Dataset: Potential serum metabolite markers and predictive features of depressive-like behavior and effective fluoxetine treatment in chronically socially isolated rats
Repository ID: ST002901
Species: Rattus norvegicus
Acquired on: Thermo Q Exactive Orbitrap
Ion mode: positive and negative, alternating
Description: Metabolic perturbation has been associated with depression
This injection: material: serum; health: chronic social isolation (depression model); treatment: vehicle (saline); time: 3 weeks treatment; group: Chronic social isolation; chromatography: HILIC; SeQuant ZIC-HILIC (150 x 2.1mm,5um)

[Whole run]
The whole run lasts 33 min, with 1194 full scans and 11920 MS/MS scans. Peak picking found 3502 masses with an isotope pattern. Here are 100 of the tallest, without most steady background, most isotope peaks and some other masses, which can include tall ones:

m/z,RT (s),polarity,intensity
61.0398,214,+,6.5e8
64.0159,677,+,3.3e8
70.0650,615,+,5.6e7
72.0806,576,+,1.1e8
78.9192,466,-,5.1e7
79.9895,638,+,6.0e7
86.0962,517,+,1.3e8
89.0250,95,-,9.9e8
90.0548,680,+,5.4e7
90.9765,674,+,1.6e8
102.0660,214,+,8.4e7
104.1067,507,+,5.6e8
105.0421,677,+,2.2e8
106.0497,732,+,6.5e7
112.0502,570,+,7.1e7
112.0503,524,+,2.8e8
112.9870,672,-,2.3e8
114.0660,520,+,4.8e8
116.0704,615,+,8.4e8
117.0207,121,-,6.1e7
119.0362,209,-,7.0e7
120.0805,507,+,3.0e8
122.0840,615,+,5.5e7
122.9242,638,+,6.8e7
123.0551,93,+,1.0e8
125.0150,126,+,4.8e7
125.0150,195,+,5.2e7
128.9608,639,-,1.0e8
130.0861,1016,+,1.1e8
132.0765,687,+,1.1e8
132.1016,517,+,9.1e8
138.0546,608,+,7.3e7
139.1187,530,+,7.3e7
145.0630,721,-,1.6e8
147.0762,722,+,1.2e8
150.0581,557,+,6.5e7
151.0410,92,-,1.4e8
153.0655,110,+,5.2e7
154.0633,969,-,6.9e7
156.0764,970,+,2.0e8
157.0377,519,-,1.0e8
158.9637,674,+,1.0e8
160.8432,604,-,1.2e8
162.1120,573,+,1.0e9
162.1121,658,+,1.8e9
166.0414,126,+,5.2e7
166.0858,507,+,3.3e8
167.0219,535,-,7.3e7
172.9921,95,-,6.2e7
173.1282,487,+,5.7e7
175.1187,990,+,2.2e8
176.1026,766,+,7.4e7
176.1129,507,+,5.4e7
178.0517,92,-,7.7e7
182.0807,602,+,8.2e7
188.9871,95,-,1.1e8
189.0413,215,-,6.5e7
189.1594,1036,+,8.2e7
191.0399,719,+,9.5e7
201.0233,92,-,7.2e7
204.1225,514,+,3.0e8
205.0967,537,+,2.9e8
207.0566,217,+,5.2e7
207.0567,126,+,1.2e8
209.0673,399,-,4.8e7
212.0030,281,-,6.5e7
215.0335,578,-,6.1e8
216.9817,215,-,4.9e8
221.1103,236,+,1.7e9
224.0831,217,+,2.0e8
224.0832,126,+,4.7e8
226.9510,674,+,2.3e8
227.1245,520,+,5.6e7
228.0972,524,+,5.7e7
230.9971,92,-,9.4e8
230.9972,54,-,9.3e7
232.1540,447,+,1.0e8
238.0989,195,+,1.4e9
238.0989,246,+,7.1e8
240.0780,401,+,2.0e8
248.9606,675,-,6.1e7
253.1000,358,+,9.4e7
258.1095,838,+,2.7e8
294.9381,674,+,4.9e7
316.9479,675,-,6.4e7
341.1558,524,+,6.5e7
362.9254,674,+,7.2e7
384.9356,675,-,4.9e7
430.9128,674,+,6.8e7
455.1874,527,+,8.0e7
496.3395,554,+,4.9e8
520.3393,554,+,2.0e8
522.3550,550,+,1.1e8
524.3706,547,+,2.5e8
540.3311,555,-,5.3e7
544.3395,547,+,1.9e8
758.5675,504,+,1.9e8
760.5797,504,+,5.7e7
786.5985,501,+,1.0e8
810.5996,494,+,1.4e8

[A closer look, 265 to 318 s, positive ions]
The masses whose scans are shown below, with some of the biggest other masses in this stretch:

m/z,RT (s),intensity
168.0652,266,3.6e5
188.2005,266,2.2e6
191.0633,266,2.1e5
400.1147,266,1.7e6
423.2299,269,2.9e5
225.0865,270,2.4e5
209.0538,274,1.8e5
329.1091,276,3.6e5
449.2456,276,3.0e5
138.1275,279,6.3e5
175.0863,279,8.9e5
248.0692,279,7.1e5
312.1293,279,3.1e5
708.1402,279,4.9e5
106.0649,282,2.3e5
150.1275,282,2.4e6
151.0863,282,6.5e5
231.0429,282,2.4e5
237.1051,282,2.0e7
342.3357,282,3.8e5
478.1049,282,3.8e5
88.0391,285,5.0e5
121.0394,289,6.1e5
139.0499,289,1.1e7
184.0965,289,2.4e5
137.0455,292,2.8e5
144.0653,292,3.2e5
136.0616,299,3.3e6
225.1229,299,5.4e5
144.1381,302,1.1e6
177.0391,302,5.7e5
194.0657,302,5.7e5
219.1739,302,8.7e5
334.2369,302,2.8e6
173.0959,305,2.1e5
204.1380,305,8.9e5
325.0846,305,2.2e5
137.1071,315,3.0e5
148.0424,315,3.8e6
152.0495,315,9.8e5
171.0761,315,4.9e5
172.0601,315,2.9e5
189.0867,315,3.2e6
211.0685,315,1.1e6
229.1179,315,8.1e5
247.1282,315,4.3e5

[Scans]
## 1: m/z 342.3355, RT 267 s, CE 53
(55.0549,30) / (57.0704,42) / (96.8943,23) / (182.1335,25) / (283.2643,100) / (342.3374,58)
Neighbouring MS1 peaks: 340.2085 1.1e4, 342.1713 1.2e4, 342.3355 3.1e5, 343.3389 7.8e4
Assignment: Ion formula C21H44NO2+; adduct and structure open. Estimated probability 0.97.
Assigned peaks:
342.3374 C21H44NO2+ (precursor)
283.2643 C18H35O2+
57.0704 C4H9+
55.0549 C4H7+
Chance of each structure for C21H44NO2 [M]+:
hexadecanoylcholine, CCCCCCCCCCCCCCCC(=O)OCC[N+](C)(C)C (0.24)
other (0.76)

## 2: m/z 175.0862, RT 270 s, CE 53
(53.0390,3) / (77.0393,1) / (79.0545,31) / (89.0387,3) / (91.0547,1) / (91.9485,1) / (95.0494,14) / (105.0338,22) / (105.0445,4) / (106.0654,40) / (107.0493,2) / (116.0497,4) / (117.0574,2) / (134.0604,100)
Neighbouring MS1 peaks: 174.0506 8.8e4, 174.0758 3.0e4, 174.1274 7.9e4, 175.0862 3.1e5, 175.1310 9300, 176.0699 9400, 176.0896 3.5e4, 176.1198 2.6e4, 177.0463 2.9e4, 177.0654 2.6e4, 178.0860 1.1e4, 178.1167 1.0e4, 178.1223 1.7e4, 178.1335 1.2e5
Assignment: Ion formula C10H11N2O+; adduct and structure open. Estimated probability 0.99.
Assigned peaks:
134.0604 C8H8NO+
106.0654 C7H8N+
105.0338 C7H5O+
95.0494 C6H7O+
79.0545 C6H7+

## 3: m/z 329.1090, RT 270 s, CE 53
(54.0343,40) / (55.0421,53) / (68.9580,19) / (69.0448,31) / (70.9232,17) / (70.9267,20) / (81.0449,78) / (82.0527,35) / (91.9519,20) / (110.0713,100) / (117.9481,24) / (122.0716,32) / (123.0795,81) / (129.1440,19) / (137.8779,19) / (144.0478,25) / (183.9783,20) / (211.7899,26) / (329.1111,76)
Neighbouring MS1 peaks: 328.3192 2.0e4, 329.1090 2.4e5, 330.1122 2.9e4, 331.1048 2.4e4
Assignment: Formula candidates: C12H17N4O7+, score 0.41.

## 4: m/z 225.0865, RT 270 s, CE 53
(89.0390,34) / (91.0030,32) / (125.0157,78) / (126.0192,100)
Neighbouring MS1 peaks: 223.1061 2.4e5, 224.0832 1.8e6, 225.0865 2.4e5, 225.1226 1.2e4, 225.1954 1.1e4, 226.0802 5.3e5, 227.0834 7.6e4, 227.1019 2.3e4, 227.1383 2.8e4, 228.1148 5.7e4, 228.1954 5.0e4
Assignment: Best ion formula, uncertain: C10H13N2O4+. Estimated probability 0.77.
Assigned peaks:
126.0192 C5H4NO3+
91.0030 C2H3O4+
89.0390 C7H5+

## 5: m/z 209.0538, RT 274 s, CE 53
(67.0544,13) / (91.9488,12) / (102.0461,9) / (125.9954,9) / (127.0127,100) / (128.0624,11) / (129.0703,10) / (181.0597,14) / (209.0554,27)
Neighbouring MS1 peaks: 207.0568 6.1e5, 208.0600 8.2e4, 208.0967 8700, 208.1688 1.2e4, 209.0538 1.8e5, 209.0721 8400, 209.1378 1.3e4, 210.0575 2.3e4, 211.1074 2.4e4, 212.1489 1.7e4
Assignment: Ion formula C12H12ClO+; adduct and structure open. The selected precursor is its M+2 isotope peak.

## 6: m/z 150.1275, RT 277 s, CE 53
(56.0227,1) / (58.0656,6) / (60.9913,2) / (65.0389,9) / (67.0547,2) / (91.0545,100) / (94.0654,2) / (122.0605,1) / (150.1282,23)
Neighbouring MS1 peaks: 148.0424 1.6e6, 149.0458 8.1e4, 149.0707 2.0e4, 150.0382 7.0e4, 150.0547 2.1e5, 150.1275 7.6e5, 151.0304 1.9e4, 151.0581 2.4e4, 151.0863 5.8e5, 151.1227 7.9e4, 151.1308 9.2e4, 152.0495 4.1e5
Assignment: Ion formula C10H16N+; adduct and structure open. Estimated probability 1.00. Class: Benzene and substituted derivatives.
Assigned peaks:
150.1282 C10H16N+ (precursor)
91.0545 C7H7+
65.0389 C5H5+
58.0656 C3H8N+

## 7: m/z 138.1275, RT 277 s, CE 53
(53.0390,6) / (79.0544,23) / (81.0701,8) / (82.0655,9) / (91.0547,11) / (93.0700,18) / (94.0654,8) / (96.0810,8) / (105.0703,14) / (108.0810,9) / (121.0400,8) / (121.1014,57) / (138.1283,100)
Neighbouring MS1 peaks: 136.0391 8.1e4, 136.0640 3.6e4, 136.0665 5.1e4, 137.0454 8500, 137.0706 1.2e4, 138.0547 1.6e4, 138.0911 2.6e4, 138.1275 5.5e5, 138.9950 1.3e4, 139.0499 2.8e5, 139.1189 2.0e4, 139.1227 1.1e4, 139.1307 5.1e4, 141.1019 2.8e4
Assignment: Ion C9H16N+, likely [M+H]+ of C9H15N; structure open. Estimated probability 0.72.
Assigned peaks:
138.1283 C9H16N+ (precursor)
121.1014 C9H13+
108.0810 C7H10N+
96.0810 C6H10N+
94.0654 C6H8N+
93.0700 C7H9+
82.0655 C5H8N+
81.0701 C6H9+
79.0544 C6H7+
53.0390 C4H5+

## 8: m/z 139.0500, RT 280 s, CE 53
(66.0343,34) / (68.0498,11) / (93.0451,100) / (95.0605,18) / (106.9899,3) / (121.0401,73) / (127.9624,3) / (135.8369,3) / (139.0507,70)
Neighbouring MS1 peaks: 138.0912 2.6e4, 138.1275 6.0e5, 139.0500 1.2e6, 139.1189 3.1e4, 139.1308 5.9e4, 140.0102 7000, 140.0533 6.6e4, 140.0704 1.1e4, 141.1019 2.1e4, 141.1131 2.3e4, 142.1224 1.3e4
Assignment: Urocanic acid, C6H6N2O2, [M+H]+, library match (level 2). SMILES O=C(O)C=Cc1cnc[nH]1. Belongs to Organoheterocyclic compounds / Azoles.
Assigned peaks:
139.0507 C6H7N2O2+ (precursor)
121.0401 C6H5N2O+
95.0605 C5H7N2+
93.0451 C5H5N2+
68.0498 C4H6N+
66.0343 C4H4N+

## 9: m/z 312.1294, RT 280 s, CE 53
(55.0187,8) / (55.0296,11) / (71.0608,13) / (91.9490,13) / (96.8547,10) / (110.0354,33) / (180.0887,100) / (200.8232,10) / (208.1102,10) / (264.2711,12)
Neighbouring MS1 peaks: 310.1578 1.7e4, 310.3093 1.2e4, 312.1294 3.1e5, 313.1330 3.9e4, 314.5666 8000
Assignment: [M+H]+ of C12H17N5O5; a weak lead is N2,N2-Dimethylguanosine, CN(C)c1nc2c(ncn2C2OC(CO)C(O)C2O)c(=O)[nH]1 or something close to it. Estimated probability 0.62. Class: Purine nucleosides.
Assigned peaks:
180.0887 C7H10N5O+
110.0354 C4H4N3O+
71.0608 C3H7N2+
55.0296 C2H3N2+
55.0187 C3H3O+
Chance of each structure for C12H17N5O5 [M+H]+:
N2,N2-Dimethylguanosine, CN(C)c1nc2c(ncn2C2OC(CO)C(O)C2O)c(=O)[nH]1 (0.49)
other (0.51)

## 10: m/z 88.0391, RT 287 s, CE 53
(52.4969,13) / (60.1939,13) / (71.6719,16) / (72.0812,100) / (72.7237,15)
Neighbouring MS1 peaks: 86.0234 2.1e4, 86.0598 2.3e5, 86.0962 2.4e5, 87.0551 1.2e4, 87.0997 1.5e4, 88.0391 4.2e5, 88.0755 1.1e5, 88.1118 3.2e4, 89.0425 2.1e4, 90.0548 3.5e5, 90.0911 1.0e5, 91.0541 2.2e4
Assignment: Best ion formula, uncertain: C3H6NO2+. A better scan would help confirm this. Much of the strong signal is not assigned to this ion.

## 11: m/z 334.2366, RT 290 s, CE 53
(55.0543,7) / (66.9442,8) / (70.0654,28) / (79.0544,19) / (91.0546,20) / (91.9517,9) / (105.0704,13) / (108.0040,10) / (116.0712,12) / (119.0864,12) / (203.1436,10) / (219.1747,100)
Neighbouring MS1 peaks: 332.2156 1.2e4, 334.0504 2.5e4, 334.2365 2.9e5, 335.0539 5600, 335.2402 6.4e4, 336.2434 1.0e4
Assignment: Ion C20H32NO3+, likely [M+H]+ of C20H31NO3; structure open. Estimated probability 0.86.
Assigned peaks:
219.1747 C15H23O+
203.1436 C14H19O+
119.0864 C9H11+
116.0712 C5H10NO2+
105.0704 C8H9+
91.0546 C7H7+
79.0544 C6H7+
70.0654 C4H8N+
55.0543 C4H7+
Chance of each structure for C20H31NO3 [M+H]+:
CC(C)(C)c1cc(CN2CCCC2C(=O)O)cc(C(C)(C)C)c1O (in silico) (0.19)
other (0.81)

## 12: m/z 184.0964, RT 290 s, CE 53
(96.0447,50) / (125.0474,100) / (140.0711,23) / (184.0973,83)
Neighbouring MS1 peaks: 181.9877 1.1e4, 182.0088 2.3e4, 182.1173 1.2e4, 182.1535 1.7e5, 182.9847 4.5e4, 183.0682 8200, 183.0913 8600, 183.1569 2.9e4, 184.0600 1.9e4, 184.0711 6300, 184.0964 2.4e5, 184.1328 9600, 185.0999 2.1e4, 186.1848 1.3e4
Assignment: Ion C9H14NO3+, likely [M+H]+ of C9H13NO3; structure open. Estimated probability 0.84.
Assigned peaks:
184.0973 C9H14NO3+ (precursor)
140.0711 C7H10NO2+
125.0474 C6H7NO2+•
96.0447 C5H6NO+
Chance of each structure for C9H13NO3 [M+H]+:
4(1H)-Pyridinone, 2-ethyl-3-hydroxy-1-(2-hydroxyethyl)-, CCc1c(O)c(=O)ccn1CCO (0.18)
other (0.82)

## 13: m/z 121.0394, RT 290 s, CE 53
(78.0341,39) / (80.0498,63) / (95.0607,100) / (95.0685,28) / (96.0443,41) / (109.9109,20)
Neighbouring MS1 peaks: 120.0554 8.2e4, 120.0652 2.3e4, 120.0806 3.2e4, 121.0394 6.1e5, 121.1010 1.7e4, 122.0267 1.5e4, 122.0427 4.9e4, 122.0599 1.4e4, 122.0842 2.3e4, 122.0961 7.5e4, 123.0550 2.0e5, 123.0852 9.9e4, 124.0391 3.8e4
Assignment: Appears at about the same time as scan 8, whose fragments include this mass, so it may be a piece formed before the scan. Going by this scan only: Ion formula C6H5N2O+; adduct and structure open. Much of the strong signal is not assigned to this ion.

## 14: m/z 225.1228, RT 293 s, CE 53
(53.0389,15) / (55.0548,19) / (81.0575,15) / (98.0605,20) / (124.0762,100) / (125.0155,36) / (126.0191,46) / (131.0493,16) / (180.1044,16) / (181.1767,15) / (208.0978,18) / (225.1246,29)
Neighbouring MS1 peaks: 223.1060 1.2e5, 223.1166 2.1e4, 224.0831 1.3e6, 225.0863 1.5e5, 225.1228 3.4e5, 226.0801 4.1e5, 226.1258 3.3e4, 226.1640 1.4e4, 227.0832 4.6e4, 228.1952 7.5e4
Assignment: Ion formula C11H17N2O3+; adduct and structure open. Estimated probability 0.99.
Assigned peaks:
225.1246 C11H17N2O3+ (precursor)
208.0978 C11H14NO3+
131.0493 C9H7O+
126.0191 C5H4NO3+
124.0762 C7H10NO+
98.0605 C5H8NO+
55.0548 C4H7+
53.0389 C4H5+

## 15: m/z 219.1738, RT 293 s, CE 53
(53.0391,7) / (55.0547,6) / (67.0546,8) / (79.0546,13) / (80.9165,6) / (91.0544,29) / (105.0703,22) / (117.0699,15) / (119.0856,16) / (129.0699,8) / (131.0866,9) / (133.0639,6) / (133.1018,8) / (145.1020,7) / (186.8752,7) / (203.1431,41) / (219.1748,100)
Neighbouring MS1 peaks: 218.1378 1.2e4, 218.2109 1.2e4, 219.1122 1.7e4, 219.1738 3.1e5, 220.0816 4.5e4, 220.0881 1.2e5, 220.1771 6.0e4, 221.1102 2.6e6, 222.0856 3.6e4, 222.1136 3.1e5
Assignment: Comes out with scan 11, which has this ion among its fragments, so it may be a piece formed before the scan. Without that clue: Ion formula C15H23O+; adduct and structure open. Estimated probability 1.00.
Assigned peaks:
219.1748 C15H23O+ (precursor)
203.1431 C14H19O+
145.1020 C11H13+
133.1018 C10H13+
131.0866 C10H11+
119.0856 C9H11+
117.0699 C9H9+
105.0703 C8H9+
91.0544 C7H7+
79.0546 C6H7+
67.0546 C5H7+
55.0547 C4H7+
53.0391 C4H5+

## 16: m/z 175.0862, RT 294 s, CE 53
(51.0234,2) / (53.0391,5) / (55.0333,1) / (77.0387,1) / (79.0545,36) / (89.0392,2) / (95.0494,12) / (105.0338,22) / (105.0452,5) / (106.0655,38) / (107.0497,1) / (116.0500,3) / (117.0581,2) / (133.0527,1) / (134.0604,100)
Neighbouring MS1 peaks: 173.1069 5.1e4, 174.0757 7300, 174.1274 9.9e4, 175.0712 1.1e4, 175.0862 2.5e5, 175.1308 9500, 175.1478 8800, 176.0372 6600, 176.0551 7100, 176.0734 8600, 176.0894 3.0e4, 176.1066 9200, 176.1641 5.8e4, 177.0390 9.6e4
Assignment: Ion formula C10H11N2O+; adduct and structure open. Estimated probability 0.99.
Assigned peaks:
134.0604 C8H8NO+
106.0655 C7H8N+
105.0452 C6H5N2+
105.0338 C7H5O+
95.0494 C6H7O+
79.0545 C6H7+
53.0391 C4H5+

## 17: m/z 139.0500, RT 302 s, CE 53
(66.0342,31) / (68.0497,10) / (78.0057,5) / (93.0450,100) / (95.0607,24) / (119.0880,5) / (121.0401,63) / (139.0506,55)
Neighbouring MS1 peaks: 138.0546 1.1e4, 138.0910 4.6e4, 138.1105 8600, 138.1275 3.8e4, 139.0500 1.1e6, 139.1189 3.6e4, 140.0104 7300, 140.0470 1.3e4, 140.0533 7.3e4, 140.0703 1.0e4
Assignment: [M+H]+, C6H6N2O2, O=C(O)C=Cc1cnc[nH]1, Urocanic acid [level 2]. Compound class: Organoheterocyclic compounds > Azoles.
Assigned peaks:
139.0506 C6H7N2O2+ (precursor)
121.0401 C6H5N2O+
95.0607 C5H7N2+
93.0450 C5H5N2+
68.0497 C4H6N+
66.0342 C4H4N+

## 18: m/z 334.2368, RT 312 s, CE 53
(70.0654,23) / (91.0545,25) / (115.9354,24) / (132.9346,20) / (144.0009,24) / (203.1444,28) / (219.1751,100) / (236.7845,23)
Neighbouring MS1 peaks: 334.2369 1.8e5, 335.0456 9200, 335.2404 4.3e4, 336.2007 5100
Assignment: Ion formula C20H32NO3+; adduct and structure open. Estimated probability 1.00.
Assigned peaks:
219.1751 C15H23O+
203.1444 C14H19O+
91.0545 C7H7+
70.0654 C4H8N+
Chance of each structure for C20H31NO3 [M+H]+:
carbetapentane, CCN(CC)CCOCCOC(=O)C1(c2ccccc2)CCCC1 (0.18)
other (0.82)

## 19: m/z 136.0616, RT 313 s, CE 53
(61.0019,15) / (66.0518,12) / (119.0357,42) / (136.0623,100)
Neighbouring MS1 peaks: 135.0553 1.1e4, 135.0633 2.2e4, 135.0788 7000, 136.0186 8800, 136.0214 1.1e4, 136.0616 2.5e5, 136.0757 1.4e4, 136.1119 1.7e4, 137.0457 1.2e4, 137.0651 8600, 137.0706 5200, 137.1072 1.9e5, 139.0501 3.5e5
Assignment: Ion formula C5H6N5+; adduct and structure open. Estimated probability 1.00.
Assigned peaks:
136.0623 C5H6N5+ (precursor)
119.0357 C5H3N4+

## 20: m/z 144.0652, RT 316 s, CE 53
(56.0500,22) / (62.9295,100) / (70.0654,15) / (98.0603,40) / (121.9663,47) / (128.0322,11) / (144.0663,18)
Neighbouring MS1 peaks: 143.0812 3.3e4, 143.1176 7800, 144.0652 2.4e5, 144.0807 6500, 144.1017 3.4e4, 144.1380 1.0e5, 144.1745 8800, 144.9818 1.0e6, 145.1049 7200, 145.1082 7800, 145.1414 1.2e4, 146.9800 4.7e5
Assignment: Best ion formula, uncertain: C6H10NO3+. Much of the strong signal is not assigned to this ion.

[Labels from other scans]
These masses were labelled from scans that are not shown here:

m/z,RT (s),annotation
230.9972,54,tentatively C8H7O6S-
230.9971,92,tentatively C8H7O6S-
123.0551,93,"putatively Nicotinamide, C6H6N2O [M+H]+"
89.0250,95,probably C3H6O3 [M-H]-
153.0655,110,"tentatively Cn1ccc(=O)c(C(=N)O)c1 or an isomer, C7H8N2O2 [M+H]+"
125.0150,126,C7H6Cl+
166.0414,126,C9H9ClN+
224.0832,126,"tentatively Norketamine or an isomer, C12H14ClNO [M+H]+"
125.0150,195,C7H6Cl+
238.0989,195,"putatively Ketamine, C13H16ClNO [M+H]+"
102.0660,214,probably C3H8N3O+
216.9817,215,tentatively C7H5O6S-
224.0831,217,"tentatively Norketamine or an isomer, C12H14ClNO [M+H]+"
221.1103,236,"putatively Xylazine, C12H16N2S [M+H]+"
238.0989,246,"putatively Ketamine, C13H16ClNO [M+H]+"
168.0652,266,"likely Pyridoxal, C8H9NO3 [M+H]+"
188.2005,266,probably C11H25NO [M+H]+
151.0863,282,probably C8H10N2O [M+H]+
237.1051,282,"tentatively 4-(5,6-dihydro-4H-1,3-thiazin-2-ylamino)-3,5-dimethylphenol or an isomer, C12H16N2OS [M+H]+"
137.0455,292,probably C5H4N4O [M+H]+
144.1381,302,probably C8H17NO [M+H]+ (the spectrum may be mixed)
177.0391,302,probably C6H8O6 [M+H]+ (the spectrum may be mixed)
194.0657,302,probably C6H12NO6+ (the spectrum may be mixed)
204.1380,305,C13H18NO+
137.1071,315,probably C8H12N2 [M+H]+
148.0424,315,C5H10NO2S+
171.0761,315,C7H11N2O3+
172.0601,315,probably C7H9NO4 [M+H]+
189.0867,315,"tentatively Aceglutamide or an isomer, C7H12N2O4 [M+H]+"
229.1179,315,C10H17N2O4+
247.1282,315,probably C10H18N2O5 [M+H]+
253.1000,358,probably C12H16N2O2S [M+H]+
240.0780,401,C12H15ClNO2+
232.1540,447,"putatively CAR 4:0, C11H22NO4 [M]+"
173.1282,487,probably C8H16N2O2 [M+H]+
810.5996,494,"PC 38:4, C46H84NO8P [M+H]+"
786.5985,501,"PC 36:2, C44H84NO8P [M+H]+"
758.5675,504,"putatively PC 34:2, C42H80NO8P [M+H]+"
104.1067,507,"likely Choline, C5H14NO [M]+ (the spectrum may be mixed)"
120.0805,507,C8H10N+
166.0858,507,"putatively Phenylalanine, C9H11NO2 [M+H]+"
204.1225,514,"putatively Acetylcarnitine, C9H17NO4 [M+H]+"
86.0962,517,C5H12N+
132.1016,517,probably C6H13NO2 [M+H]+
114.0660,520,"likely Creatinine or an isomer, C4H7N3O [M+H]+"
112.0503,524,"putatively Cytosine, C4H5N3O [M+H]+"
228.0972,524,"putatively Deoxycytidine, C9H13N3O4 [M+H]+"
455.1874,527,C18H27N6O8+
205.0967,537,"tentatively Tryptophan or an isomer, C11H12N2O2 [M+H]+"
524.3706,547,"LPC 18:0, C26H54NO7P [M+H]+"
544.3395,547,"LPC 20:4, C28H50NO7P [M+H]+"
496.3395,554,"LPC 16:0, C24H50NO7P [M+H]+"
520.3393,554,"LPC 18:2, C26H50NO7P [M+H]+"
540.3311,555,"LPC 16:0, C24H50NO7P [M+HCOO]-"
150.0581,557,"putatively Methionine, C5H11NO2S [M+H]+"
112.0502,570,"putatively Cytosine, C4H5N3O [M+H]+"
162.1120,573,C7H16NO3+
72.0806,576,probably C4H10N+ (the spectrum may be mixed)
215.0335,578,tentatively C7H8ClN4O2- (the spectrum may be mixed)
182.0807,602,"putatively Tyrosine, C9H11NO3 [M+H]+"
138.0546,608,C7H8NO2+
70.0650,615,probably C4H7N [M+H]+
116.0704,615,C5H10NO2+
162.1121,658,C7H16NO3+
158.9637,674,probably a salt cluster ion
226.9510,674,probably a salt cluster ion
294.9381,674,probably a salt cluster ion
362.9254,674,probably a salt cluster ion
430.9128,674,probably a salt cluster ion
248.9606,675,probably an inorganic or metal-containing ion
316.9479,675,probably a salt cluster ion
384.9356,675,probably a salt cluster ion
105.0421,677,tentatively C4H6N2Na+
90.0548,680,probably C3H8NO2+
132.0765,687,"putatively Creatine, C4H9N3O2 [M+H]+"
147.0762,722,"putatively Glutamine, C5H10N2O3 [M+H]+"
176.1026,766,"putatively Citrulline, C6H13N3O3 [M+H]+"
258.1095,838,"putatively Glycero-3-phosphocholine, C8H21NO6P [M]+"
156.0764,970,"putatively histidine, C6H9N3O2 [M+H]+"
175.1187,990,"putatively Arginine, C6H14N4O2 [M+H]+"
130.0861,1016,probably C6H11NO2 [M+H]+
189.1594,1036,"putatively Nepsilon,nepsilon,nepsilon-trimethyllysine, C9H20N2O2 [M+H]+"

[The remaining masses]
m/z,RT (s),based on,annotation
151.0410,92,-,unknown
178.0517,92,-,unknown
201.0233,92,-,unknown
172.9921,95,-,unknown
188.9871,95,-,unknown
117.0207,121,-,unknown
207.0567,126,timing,probably [M+H-NH3]+ of the molecule that gives 224.0832 (tentatively Norketamine or an isomer)
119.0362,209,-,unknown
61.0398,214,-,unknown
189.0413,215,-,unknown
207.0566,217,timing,probably [M+H-NH3]+ of the molecule that gives 224.0831 (tentatively Norketamine or an isomer)
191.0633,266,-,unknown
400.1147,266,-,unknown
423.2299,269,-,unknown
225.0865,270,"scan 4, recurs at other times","tentatively C10H13N2O4+ (perhaps background, or a peak's tail)"
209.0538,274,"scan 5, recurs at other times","perhaps an isotope peak of C12H12ClO+ (perhaps background, or a peak's tail)"
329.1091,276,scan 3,unknown
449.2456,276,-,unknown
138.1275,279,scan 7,probably C9H15N [M+H]+
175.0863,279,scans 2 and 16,C10H11N2O+
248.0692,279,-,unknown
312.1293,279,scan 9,"tentatively N2,N2-Dimethylguanosine or an isomer, C12H17N5O5 [M+H]+"
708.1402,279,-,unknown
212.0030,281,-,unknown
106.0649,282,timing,probably an in-source fragment of the molecule that gives 175.0863 (C10H11N2O+)
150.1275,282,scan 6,C10H16N+
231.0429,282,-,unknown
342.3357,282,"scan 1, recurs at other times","C21H44NO2+ (perhaps background, or a peak's tail)"
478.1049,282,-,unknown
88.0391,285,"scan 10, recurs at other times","tentatively C3H6NO2+ (the spectrum may be mixed) (perhaps background, or a peak's tail)"
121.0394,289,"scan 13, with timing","C6H5N2O+, probably an in-source fragment of the molecule that gives 139.0499 (putatively Urocanic acid)"
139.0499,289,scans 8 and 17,"putatively Urocanic acid, C6H6N2O2 [M+H]+"
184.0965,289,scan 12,probably C9H13NO3 [M+H]+
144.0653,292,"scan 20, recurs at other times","tentatively C6H10NO3+ (the spectrum may be mixed) (perhaps background, or a peak's tail)"
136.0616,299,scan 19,C5H6N5+
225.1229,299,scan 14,C11H17N2O3+
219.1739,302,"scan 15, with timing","C15H23O+, probably an in-source fragment of the molecule that gives 334.2369 (C20H31NO3)"
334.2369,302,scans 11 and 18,probably C20H31NO3 [M+H]+
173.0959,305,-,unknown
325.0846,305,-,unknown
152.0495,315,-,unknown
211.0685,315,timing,probably [M+Na]+ of the molecule that gives 189.0867 (tentatively Aceglutamide or an isomer)
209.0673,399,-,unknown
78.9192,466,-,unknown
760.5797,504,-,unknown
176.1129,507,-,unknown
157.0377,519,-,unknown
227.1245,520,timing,probably [2M+H]+ of the molecule that gives 114.0660 (likely Creatinine or an isomer)
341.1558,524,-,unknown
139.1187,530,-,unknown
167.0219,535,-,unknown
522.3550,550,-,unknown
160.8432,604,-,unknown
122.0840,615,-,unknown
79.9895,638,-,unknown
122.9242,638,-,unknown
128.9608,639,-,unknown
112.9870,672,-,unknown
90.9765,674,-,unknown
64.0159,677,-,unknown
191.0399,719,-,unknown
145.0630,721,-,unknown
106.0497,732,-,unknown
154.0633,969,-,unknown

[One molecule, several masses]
- At 126 s, 2 masses probably come from one molecule, tentatively Norketamine or an isomer (C12H14ClNO): 224.0832 [M+H]+ and 207.0567 [M+H-NH3]+.
- At 217 s, 2 masses probably come from one molecule, tentatively Norketamine or an isomer (C12H14ClNO): 224.0831 [M+H]+ and 207.0566 [M+H-NH3]+.
- At 289 s, 2 masses probably come from one molecule, putatively Urocanic acid (C6H6N2O2): 139.0499 [M+H]+ and 121.0394 fragment.
- At 302 s, 2 masses probably come from one molecule, C20H31NO3: 334.2369 [M+H]+ and 219.1739 fragment.
- At 315 s, 2 masses probably come from one molecule, tentatively Aceglutamide or an isomer (C7H12N2O4): 189.0867 [M+H]+ and 211.0685 [M+Na]+.
- At 520 s, 2 masses probably come from one molecule, likely Creatinine or an isomer (C4H7N3O): 114.0660 [M+H]+ and 227.1245 [2M+H]+.